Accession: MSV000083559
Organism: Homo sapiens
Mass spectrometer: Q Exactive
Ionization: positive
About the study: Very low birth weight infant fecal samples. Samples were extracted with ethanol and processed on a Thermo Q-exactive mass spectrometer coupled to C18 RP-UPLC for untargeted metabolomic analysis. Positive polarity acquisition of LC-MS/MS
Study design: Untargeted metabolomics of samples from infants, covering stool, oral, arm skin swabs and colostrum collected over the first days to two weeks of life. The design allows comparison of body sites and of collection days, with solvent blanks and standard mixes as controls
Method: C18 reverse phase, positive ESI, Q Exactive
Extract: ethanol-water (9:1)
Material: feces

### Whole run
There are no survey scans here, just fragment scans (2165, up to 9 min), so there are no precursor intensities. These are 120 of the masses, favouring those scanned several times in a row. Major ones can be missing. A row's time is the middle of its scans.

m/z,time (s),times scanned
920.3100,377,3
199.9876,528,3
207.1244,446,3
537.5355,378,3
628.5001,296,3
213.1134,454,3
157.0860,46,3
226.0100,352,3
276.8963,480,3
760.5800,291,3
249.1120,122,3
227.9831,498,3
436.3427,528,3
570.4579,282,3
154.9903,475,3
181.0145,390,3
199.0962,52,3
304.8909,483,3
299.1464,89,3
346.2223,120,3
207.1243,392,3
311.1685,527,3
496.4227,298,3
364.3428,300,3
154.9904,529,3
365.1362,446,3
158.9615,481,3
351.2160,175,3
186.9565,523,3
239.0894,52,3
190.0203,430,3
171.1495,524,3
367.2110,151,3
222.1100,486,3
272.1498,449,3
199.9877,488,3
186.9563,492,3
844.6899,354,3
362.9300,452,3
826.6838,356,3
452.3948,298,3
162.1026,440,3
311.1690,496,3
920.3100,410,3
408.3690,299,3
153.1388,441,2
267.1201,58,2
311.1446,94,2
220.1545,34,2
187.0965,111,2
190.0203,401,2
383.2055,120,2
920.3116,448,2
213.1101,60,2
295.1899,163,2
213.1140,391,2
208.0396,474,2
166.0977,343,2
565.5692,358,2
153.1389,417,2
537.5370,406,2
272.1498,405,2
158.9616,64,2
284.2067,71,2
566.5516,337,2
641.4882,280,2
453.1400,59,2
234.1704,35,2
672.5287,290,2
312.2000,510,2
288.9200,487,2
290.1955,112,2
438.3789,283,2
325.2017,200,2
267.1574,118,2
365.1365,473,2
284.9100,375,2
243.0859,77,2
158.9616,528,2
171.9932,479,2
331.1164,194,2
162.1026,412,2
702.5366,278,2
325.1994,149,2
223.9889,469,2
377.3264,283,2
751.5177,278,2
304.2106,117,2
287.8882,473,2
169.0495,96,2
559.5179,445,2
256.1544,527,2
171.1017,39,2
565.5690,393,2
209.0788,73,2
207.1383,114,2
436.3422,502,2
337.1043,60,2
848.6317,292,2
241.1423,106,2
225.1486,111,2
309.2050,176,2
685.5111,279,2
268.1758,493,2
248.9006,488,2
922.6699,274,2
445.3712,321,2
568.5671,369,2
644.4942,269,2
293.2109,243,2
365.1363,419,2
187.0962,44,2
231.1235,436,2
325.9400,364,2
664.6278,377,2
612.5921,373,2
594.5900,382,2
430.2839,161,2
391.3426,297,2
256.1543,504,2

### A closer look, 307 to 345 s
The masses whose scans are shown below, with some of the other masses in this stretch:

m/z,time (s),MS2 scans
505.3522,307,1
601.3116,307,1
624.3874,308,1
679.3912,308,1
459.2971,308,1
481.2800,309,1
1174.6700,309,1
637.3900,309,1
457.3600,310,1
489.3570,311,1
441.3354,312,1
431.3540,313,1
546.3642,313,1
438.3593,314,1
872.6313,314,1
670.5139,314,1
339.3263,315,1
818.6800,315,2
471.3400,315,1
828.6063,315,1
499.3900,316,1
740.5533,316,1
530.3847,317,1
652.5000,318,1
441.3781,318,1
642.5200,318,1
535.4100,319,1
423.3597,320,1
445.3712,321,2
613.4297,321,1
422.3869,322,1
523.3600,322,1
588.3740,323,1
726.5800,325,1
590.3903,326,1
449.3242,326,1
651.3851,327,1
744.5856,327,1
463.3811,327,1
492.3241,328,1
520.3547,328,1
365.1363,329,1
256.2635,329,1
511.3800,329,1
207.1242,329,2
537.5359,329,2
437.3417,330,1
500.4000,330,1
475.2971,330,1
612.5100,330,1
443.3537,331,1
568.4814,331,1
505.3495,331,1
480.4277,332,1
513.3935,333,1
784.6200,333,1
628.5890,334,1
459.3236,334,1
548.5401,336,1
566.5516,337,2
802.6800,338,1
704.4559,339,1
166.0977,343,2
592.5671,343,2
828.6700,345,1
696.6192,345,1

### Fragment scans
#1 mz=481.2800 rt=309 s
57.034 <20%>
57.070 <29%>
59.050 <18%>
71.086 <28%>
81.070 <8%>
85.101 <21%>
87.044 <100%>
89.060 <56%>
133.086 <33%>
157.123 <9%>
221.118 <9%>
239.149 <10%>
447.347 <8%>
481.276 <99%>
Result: Ion C24H42NaO8+, likely [M+Na]+ of C24H42O8; structure open. Another ion of the same compound would help confirm this.
Assigned peaks: 57.034 C3H5O+ | 57.070 C4H9+ | 59.050 C3H7O+ | 71.086 C5H11+ | 81.070 C6H9+ | 85.101 C6H13+ | 87.044 C4H7O2+ | 89.060 C4H9O2+ | 133.086 C6H13O3+ | 157.123 C9H17O2+ | 221.118 C13H17O3+ | 239.149 C10H23O6+ | 481.276 C24H42NaO8+ (precursor)

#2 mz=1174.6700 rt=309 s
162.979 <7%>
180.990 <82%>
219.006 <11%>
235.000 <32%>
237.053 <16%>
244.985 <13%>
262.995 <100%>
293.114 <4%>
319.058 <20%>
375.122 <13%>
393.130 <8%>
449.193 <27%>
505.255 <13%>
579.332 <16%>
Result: Ion C56H106NO20P2+, likely [2M+NH4]+ of C28H51O10P; structure open. Another ion of the same compound would help confirm this.
Assigned peaks: 162.979 C4H4O5P+ | 180.990 C4H6O6P+ | 219.006 C7H8O6P+ | 235.000 C7H8O7P+ | 237.053 C8H14O6P+ | 244.985 C8H6O7P+ | 262.995 C8H8O8P+ | 293.114 C12H22O6P+

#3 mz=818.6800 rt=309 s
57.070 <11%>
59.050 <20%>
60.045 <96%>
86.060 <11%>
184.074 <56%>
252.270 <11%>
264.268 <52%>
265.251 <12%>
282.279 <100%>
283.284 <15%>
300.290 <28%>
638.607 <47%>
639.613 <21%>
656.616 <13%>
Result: Low-mass fragments fit 86.060 C4H8NO+, 60.045 C2H6NO+, 59.050 C3H7O+, 57.070 C4H9+.

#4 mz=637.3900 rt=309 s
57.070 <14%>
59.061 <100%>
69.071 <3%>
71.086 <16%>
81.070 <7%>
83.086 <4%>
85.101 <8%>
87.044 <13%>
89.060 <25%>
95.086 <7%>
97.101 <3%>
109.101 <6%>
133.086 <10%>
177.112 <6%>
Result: Low-mass fragments fit 109.101 C8H13+, 95.086 C7H11+, 89.060 C4H9O2+, 87.044 C4H7O2+, 85.101 C6H13+, 81.070 C6H9+, 71.086 C5H11+, 59.061 C2H7N2+, 57.070 C4H9+.

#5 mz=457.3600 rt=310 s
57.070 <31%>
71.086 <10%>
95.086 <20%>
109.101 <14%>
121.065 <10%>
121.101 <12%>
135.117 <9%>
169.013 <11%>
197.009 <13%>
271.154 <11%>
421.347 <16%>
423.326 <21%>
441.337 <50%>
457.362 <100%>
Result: Low-mass fragments fit 135.117 C10H15+, 121.101 C9H13+, 109.101 C8H13+, 95.086 C7H11+, 71.086 C5H11+, 57.070 C4H9+.

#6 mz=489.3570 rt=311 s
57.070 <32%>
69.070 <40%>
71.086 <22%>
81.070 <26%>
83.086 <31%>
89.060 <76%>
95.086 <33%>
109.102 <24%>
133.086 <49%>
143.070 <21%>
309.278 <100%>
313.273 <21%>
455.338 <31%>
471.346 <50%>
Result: Composition C30H49O5+; not identified further. A better scan would help confirm this.
Assigned peaks: 57.070 C4H9+ | 69.070 C5H9+ | 71.086 C5H11+ | 81.070 C6H9+ | 83.086 C6H11+ | 95.086 C7H11+ | 109.102 C8H13+ | 143.070 C7H11O3+ | 309.278 C20H37O2+ | 313.273 C19H37O3+ | 471.346 C30H47O4+ (loss of H2O)
Ranked candidates for C30H48O5 [M+H]+: CC(=O)OC(C1CCC2C(CC3C4CCC5C(C)(CCC(O)C5(C)C)C4=CCC23C)O1)C(C)(C)O, p=0.06 | CC1CC2OC3(OC2C(C)(C)O)C1C1(C)CCC24CC25CCC(O)C(C)(C)C5CCC4C1(C)C3O, p=0.06 | not listed, p=0.88

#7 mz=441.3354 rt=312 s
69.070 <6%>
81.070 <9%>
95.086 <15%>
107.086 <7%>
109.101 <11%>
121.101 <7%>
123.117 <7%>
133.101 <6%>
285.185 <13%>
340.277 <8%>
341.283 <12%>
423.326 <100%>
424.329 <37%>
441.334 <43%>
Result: Ion C29H45O3+, likely [M+H]+ of C29H44O3; structure open.
Assigned peaks: 69.070 C5H9+ | 81.070 C6H9+ | 95.086 C7H11+ | 107.086 C8H11+ | 109.101 C8H13+ | 121.101 C9H13+ | 123.117 C9H15+ | 133.101 C10H13+ | 285.185 C19H25O2+ | 341.283 C24H37O+ | 423.326 C29H43O2+ (loss of H2O) | 441.334 C29H45O3+ (precursor)

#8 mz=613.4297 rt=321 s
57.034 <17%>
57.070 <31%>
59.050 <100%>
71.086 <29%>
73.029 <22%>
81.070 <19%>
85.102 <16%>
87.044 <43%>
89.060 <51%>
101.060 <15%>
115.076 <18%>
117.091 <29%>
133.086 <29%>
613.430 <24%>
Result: Ion C32H62NaO9+, likely [M+Na]+ of C32H62O9; structure open. Class: Fatty Acyls. Another ion of the same compound would help confirm this.
Assigned peaks: 57.034 C3H5O+ | 57.070 C4H9+ | 59.050 C3H7O+ | 71.086 C5H11+ | 73.029 C3H5O2+ | 81.070 C6H9+ | 85.102 C6H13+ | 87.044 C4H7O2+ | 101.060 C5H9O2+ | 115.076 C6H11O2+ | 117.091 C6H13O2+ | 613.430 C32H62NaO9+ (precursor)

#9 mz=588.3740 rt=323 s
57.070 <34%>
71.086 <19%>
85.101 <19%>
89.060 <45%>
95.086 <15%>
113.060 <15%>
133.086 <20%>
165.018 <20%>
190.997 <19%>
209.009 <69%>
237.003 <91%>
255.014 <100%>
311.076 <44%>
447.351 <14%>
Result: Low-mass fragments fit 95.086 C7H11+, 89.060 C4H9O2+, 85.101 C6H13+, 71.086 C5H11+, 57.070 C4H9+.

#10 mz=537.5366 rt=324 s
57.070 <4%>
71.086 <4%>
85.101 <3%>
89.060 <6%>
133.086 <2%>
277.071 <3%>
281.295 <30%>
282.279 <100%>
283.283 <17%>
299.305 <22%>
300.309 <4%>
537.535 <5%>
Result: Tentatively N-[2-(hexadecanoylamino)ethyl]hexadecanamide, CCCCCCCCCCCCCCCC(=O)NCCNC(=O)CCCCCCCCCCCCCCC or a related isomer (C34H68N2O2, [M+H]+).
Assigned peaks: 281.295 C18H37N2+ | 282.279 C18H36NO+ | 299.305 C18H39N2O+ | 537.535 C34H69N2O2+ (precursor)

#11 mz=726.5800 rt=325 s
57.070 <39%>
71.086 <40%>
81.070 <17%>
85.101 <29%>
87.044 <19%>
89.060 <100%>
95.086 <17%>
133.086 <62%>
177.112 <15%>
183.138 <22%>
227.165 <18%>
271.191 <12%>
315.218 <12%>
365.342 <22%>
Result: Low-mass fragments fit 95.086 C7H11+, 89.060 C4H9O2+, 87.044 C4H7O2+, 85.101 C6H13+, 81.070 C6H9+, 71.086 C5H11+, 57.070 C4H9+.

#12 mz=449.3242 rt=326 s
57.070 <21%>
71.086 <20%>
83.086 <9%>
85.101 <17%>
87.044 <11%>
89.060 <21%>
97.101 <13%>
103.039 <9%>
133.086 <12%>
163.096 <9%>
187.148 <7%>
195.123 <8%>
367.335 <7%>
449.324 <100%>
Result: Tentative composition C25H46NaO5+. A better scan would help confirm this.
Assigned peaks: 57.070 C4H9+ | 71.086 C5H11+ | 83.086 C6H11+ | 85.101 C6H13+ | 87.044 C4H7O2+ | 97.101 C7H13+ | 103.039 C4H7O3+ | 163.096 C7H15O4+ | 187.148 C14H19+ | 195.123 C8H19O5+ | 449.324 C25H46NaO5+ (precursor)

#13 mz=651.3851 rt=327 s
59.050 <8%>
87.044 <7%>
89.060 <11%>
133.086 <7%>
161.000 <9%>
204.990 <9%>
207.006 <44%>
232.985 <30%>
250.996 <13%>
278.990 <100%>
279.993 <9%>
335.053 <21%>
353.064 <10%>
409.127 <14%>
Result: Low-mass fragments fit 89.060 C4H9O2+, 87.044 C4H7O2+, 59.050 C3H7O+.

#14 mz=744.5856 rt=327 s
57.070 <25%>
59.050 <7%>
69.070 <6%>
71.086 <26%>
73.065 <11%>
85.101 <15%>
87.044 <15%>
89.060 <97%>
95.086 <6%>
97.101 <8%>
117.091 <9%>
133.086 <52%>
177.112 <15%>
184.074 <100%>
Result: Low-mass fragments fit 97.101 C7H13+, 95.086 C7H11+, 89.060 C4H9O2+, 87.044 C4H7O2+, 85.101 C6H13+, 71.086 C5H11+, 69.070 C5H9+, 59.050 C3H7O+, 57.070 C4H9+.

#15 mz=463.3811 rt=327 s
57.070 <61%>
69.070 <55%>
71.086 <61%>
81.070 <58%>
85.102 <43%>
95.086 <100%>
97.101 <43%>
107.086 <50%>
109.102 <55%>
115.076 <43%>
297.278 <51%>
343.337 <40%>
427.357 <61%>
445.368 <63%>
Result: Ion C29H51O4+, likely [M+H]+ of C29H50O4; structure open. A better scan would help confirm this.
Assigned peaks: 57.070 C4H9+ | 69.070 C5H9+ | 71.086 C5H11+ | 81.070 C6H9+ | 85.102 C6H13+ | 95.086 C7H11+ | 97.101 C7H13+ | 107.086 C8H11+ | 109.102 C8H13+ | 115.076 C6H11O2+ | 297.278 C19H37O2+ | 343.337 C25H43+ | 427.357 C29H47O2+ (loss of 2 H2O) | 445.368 C29H49O3+ (loss of H2O)
Ranked candidates for C29H50O4 [M+H]+: CCC(CCC(C)C1CCC2C3COC(=O)C4CC(O)C(O)CC4(C)C3CCC12C)C(C)C, p=0.17 | 5alpha,6beta-dihydroxycholestan-3beta-yl acetate, CC(=O)OC1CCC2(C)C3CCC4(C)C(C(C)CCCC(C)C)CCC4C3CC(O)C2(O)C1, p=0.11 | CC(=O)C12OC(C)(CCCC(C)CCCC(C)CCCC(C)C)CCC1(O)C(=O)C(C)=C2C, p=0.04 | COC(=O)CC1CCC2C(CCC3(C)C(C(C)CCCC(C)C)CCC23)C1(C)CC(=O)OC, p=0.04 | CC(=O)OC1CC2C3CCC(C(C)CCCC(C)C)C3(C)CCC2C2(C)CCC(O)CC12O, p=0.03 | not listed, p=0.61

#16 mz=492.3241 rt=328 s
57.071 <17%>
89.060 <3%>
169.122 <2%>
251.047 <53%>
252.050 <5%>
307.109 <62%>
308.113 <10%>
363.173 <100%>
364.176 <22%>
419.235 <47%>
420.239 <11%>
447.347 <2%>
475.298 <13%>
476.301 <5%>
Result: Tentatively bis(2,4-ditert-butylphenyl) hydrogen phosphate, CC(C)(C)c1ccc(OP(=O)(O)Oc2ccc(C(C)(C)C)cc2C(C)(C)C)c(C(C)(C)C)c1 (C28H43O4P, [M+NH4]+).
Assigned peaks: 57.071 C4H9+ | 251.047 C12H12O4P+ | 307.109 C16H20O4P+ | 363.173 C20H28O4P+ | 419.235 C24H36O4P+ (loss of C4H11N) | 475.298 C28H44O4P+ (loss of NH3)
Ranked candidates for C28H43O4P [M+NH4]+: bis(2,4-ditert-butylphenyl) hydrogen phosphate, CC(C)(C)c1ccc(OP(=O)(O)Oc2ccc(C(C)(C)C)cc2C(C)(C)C)c(C(C)(C)C)c1, p=0.64 | bis(2,6-ditert-butylphenyl) hydrogen phosphate, CC(C)(C)c1cccc(C(C)(C)C)c1OP(=O)(O)Oc1c(C(C)(C)C)cccc1C(C)(C)C, p=0.04 | bis(3,5-ditert-butylphenyl) hydrogen phosphate, CC(C)(C)c1cc(OP(=O)(O)Oc2cc(C(C)(C)C)cc(C(C)(C)C)c2)cc(C(C)(C)C)c1, p=0.03 | not listed, p=0.29

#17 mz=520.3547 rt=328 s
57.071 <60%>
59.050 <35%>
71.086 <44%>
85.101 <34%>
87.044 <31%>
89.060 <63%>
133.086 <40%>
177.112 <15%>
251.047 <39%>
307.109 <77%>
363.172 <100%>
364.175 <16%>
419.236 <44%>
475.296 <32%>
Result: Ion C30H51NO4P+, likely [M+NH4]+ of C30H47O4P; structure open.
Assigned peaks: 57.071 C4H9+ | 59.050 C3H7O+ | 71.086 C5H11+ | 85.101 C6H13+ | 251.047 C12H12O4P+ | 307.109 C16H20O4P+ | 363.172 C20H28O4P+ | 419.236 C24H36O4P+ | 475.296 C28H44O4P+ (loss of C2H7N)
Ranked candidates for C30H47O4P [M+NH4]+: bis(2,4-ditert-butylphenyl) ethyl phosphate, CCOP(=O)(Oc1ccc(C(C)(C)C)cc1C(C)(C)C)Oc1ccc(C(C)(C)C)cc1C(C)(C)C, p=0.45 | not listed, p=0.55

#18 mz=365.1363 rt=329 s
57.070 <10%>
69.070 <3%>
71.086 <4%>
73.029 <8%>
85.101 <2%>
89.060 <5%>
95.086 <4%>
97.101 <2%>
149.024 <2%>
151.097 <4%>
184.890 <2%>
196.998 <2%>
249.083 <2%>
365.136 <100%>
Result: Tentatively Di(propylene glycol) dibenzoate, CC(COCC(C)OC(=O)c1ccccc1)OC(=O)c1ccccc1 (C20H22O5, [M+Na]+). Class: Benzene and substituted derivatives. Another ion of the same compound would help confirm this.
Assigned peaks: 57.070 C4H9+ | 69.070 C5H9+ | 71.086 C5H11+ | 73.029 C3H5O2+ | 85.101 C6H13+ | 95.086 C7H11+ | 97.101 C7H13+ | 149.024 C8H5O3+ | 151.097 C6H15O4+ | 365.136 C20H22NaO5+ (precursor)

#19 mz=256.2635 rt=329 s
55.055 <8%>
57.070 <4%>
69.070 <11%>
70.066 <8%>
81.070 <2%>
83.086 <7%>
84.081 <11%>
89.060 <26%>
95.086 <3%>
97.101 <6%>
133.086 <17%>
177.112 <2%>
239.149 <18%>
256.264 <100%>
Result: Ion C16H34NO+, likely [M+H]+ of C16H33NO; structure open.

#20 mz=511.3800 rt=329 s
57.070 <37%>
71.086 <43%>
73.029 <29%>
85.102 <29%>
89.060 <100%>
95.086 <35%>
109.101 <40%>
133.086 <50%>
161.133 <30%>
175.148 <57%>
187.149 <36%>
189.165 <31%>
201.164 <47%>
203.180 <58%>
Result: Tentative composition C33H51O4+. A better scan would help confirm this.
Assigned peaks: 57.070 C4H9+ | 71.086 C5H11+ | 73.029 C3H5O2+ | 85.102 C6H13+ | 95.086 C7H11+ | 109.101 C8H13+ | 161.133 C12H17+ | 175.148 C13H19+ | 187.149 C14H19+ | 189.165 C14H21+ | 201.164 C15H21+ | 203.180 C15H23+

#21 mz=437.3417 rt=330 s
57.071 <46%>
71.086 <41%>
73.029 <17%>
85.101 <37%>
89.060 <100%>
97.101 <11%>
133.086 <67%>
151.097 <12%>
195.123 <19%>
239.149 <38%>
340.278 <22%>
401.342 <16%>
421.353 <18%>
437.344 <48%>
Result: Tentative composition C30H45O2+. Another ion of the same compound would help confirm this.
Assigned peaks: 57.071 C4H9+ | 71.086 C5H11+ | 73.029 C3H5O2+ | 85.101 C6H13+ | 97.101 C7H13+ | 340.278 C24H36O+• | 437.344 C30H45O2+ (precursor)

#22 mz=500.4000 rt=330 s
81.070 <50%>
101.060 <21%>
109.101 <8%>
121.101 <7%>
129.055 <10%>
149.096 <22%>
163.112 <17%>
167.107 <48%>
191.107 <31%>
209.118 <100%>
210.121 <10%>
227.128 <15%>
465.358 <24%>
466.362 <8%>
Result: Low-mass fragments fit 121.101 C9H13+, 109.101 C8H13+, 81.070 C6H9+.

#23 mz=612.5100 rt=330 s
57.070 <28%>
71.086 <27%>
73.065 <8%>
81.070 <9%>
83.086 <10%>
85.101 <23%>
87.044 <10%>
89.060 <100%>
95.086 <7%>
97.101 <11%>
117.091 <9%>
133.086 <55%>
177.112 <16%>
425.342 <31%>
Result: Ion C32H70NO9+, likely [M+NH4]+ of C32H66O9; structure open.
Assigned peaks: 57.070 C4H9+ | 71.086 C5H11+ | 73.065 C4H9O+ | 81.070 C6H9+ | 83.086 C6H11+ | 85.101 C6H13+ | 87.044 C4H7O2+ | 95.086 C7H11+ | 97.101 C7H13+ | 117.091 C6H13O2+
Ranked candidates for C32H66O9 [M+NH4]+: CCCCCCCCCCCCCCCCOCCOCCOCCOCCOCCOCCOCCOCCO, p=0.47 | not listed, p=0.53

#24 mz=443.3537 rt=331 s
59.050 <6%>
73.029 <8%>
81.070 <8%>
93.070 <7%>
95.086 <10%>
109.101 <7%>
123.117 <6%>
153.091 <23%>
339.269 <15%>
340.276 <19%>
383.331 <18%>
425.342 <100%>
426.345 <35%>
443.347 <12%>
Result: Ion C29H47O3+, likely [M+H]+ of C29H46O3; structure open.
Assigned peaks: 59.050 C3H7O+ | 73.029 C3H5O2+ | 81.070 C6H9+ | 93.070 C7H9+ | 95.086 C7H11+ | 109.101 C8H13+ | 123.117 C9H15+ | 153.091 C9H13O2+ | 339.269 C24H35O+ | 340.276 C24H36O+• | 383.331 C27H43O+ (loss of C2H4O2) | 425.342 C29H45O2+ (loss of H2O)
Ranked candidates for C29H46O3 [M+H]+: 7-Oxocholesteryl acetate, CC(=O)OC1CCC2(C)C(=CC(=O)C3C2CCC2(C)C(C(C)CCCC(C)C)CCC32)C1, p=0.24 | CC(=O)C1(O)CCC2(C)C(=CC(=O)C3C2CCC2(C)C(C(C)CCCC(C)C)CCC32)C1, p=0.04 | not listed, p=0.72

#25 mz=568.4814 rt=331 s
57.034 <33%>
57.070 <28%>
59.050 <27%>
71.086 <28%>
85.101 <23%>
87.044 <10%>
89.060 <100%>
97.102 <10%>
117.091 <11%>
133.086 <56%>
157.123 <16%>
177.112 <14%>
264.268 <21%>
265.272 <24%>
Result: Composition C30H66NO8+; not identified further.
Assigned peaks: 57.034 C3H5O+ | 57.070 C4H9+ | 59.050 C3H7O+ | 71.086 C5H11+ | 85.101 C6H13+ | 87.044 C4H7O2+ | 97.102 C7H13+ | 117.091 C6H13O2+ | 157.123 C9H17O2+ | 264.268 C18H34N+

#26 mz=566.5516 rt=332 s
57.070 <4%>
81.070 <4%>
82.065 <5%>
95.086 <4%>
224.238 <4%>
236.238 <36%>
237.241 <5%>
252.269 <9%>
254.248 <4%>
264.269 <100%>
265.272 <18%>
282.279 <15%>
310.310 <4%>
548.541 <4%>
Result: Fragments are those of a ceramide. Mass fits Cer 36:1;O2, C36H71NO3, as [M+H]+.
Assigned peaks: 57.070 C4H9+ | 82.065 C5H8N+ | 236.238 C16H30N+ | 252.269 C17H34N+ | 254.248 C16H32NO+ | 264.269 C18H34N+ | 282.279 C18H36NO+ | 310.310 C20H40NO+ | 548.541 C36H70NO2+ (loss of H2O)

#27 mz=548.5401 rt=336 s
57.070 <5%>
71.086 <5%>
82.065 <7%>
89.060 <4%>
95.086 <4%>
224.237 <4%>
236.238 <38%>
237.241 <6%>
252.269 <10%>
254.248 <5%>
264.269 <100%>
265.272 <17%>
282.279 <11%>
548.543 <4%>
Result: Comes out with scan 26, and the two masses fit one molecule, C36H71NO3, as [M+H]+ there and [M+H-H2O]+ here. [M+H-H2O]+ of Cer 36:1;O2, C36H71NO3 (rule-based lipid annotation).
Assigned peaks: 57.070 C4H9+ | 71.086 C5H11+ | 82.065 C5H8N+ | 95.086 C7H11+ | 236.238 C16H30N+ | 252.269 C17H34N+ | 254.248 C16H32NO+ | 264.269 C18H34N+ | 282.279 C18H36NO+ | 548.543 C36H70NO2+ (precursor)

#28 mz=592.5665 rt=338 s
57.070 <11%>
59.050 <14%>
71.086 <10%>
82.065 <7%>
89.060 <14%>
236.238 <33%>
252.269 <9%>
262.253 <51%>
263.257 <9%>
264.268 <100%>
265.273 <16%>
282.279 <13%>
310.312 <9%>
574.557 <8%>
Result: [M+H]+ of Cer 38:2;O2, C38H73NO3 (rule-based lipid annotation). Only the total of carbons and double bonds is known.
Assigned peaks: 57.070 C4H9+ | 59.050 C3H7O+ | 71.086 C5H11+ | 82.065 C5H8N+ | 236.238 C16H30N+ | 252.269 C17H34N+ | 262.253 C18H32N+ | 264.268 C18H34N+ | 282.279 C18H36NO+ | 310.312 C20H40NO+ | 574.557 C38H72NO2+ (loss of H2O)

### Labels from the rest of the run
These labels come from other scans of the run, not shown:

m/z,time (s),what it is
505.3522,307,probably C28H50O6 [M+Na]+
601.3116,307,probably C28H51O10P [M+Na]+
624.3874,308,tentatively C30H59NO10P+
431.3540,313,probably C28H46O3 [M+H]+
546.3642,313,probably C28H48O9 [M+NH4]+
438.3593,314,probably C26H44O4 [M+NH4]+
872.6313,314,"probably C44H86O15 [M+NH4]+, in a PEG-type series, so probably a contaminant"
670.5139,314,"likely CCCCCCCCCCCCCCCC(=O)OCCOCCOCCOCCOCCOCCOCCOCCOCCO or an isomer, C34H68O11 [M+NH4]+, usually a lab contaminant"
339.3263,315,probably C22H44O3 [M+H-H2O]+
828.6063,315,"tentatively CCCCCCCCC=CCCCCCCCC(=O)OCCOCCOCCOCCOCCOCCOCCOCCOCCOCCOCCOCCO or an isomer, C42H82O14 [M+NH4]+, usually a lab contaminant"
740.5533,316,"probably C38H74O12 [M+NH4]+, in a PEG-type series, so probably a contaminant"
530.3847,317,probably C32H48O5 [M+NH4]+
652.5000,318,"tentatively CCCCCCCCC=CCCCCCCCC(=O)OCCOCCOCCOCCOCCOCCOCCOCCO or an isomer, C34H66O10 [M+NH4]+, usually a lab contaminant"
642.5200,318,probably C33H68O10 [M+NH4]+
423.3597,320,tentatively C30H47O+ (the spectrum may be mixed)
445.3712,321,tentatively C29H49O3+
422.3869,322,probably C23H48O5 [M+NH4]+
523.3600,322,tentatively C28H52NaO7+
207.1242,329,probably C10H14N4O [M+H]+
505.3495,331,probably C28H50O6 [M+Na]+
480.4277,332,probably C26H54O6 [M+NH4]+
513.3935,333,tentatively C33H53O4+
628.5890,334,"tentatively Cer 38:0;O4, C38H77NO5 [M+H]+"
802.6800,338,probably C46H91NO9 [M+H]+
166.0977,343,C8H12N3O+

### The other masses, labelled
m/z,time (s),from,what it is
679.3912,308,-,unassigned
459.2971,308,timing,probably [M+H]+ of the molecule that gives 481.2800 (C24H42O8)
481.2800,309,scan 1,probably C24H42O8 [M+Na]+
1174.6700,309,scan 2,probably C28H51O10P [2M+NH4]+
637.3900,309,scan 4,unassigned
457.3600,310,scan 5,unassigned
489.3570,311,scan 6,probably C30H49O5+
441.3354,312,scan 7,probably C29H44O3 [M+H]+
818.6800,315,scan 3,unassigned
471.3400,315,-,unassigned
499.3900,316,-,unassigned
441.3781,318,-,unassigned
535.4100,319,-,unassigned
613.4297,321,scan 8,probably C32H62O9 [M+Na]+
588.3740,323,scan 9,unassigned
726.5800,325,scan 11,unassigned
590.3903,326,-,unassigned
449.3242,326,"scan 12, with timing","tentatively C25H46NaO5+, though it may just be [M+2Na-H]+ of the molecule that gives 422.3869 (C23H48O5)"
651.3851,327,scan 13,unassigned
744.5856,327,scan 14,unassigned
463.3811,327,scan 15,probably C29H50O4 [M+H]+
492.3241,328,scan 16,"tentatively bis(2,4-ditert-butylphenyl) hydrogen phosphate, C28H43O4P [M+NH4]+, usually a lab contaminant"
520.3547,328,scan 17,probably C30H47O4P [M+NH4]+
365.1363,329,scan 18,"tentatively Di(propylene glycol) dibenzoate, C20H22O5 [M+Na]+, usually a lab contaminant"
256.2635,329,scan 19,probably C16H33NO [M+H]+
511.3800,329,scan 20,tentatively C33H51O4+
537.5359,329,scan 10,"tentatively N-[2-(hexadecanoylamino)ethyl]hexadecanamide or an isomer, C34H68N2O2 [M+H]+, usually a lab contaminant"
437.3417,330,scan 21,tentatively C30H45O2+
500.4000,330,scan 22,unassigned
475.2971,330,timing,"probably [M+H]+ of the molecule that gives 492.3241 (C28H43O4P), usually a lab contaminant"
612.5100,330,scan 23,probably C32H66O9 [M+NH4]+
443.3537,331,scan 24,probably C29H46O3 [M+H]+
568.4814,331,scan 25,C30H66NO8+
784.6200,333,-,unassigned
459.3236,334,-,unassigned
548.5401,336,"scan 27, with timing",probably [M+H-H2O]+ of the molecule that gives 566.5516 (Cer 36:1;O2)
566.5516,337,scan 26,"Cer 36:1;O2, C36H71NO3 [M+H]+"
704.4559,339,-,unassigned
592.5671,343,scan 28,"Cer 38:2;O2, C38H73NO3 [M+H]+"
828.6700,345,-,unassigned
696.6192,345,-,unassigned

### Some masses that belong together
- At 309 s, 2 masses probably come from one molecule, C24H42O8: 481.2800 [M+Na]+ and 459.2971 [M+H]+.
- At 328 s, 2 masses probably come from one molecule, tentatively bis(2,4-ditert-butylphenyl) hydrogen phosphate (C28H43O4P), usually a lab contaminant: 492.3241 [M+NH4]+ and 475.2971 [M+H]+.
- At 337 s, 2 masses probably come from one molecule, Cer 36:1;O2 (C36H71NO3): 566.5516 [M+H]+ and 548.5401 [M+H-H2O]+.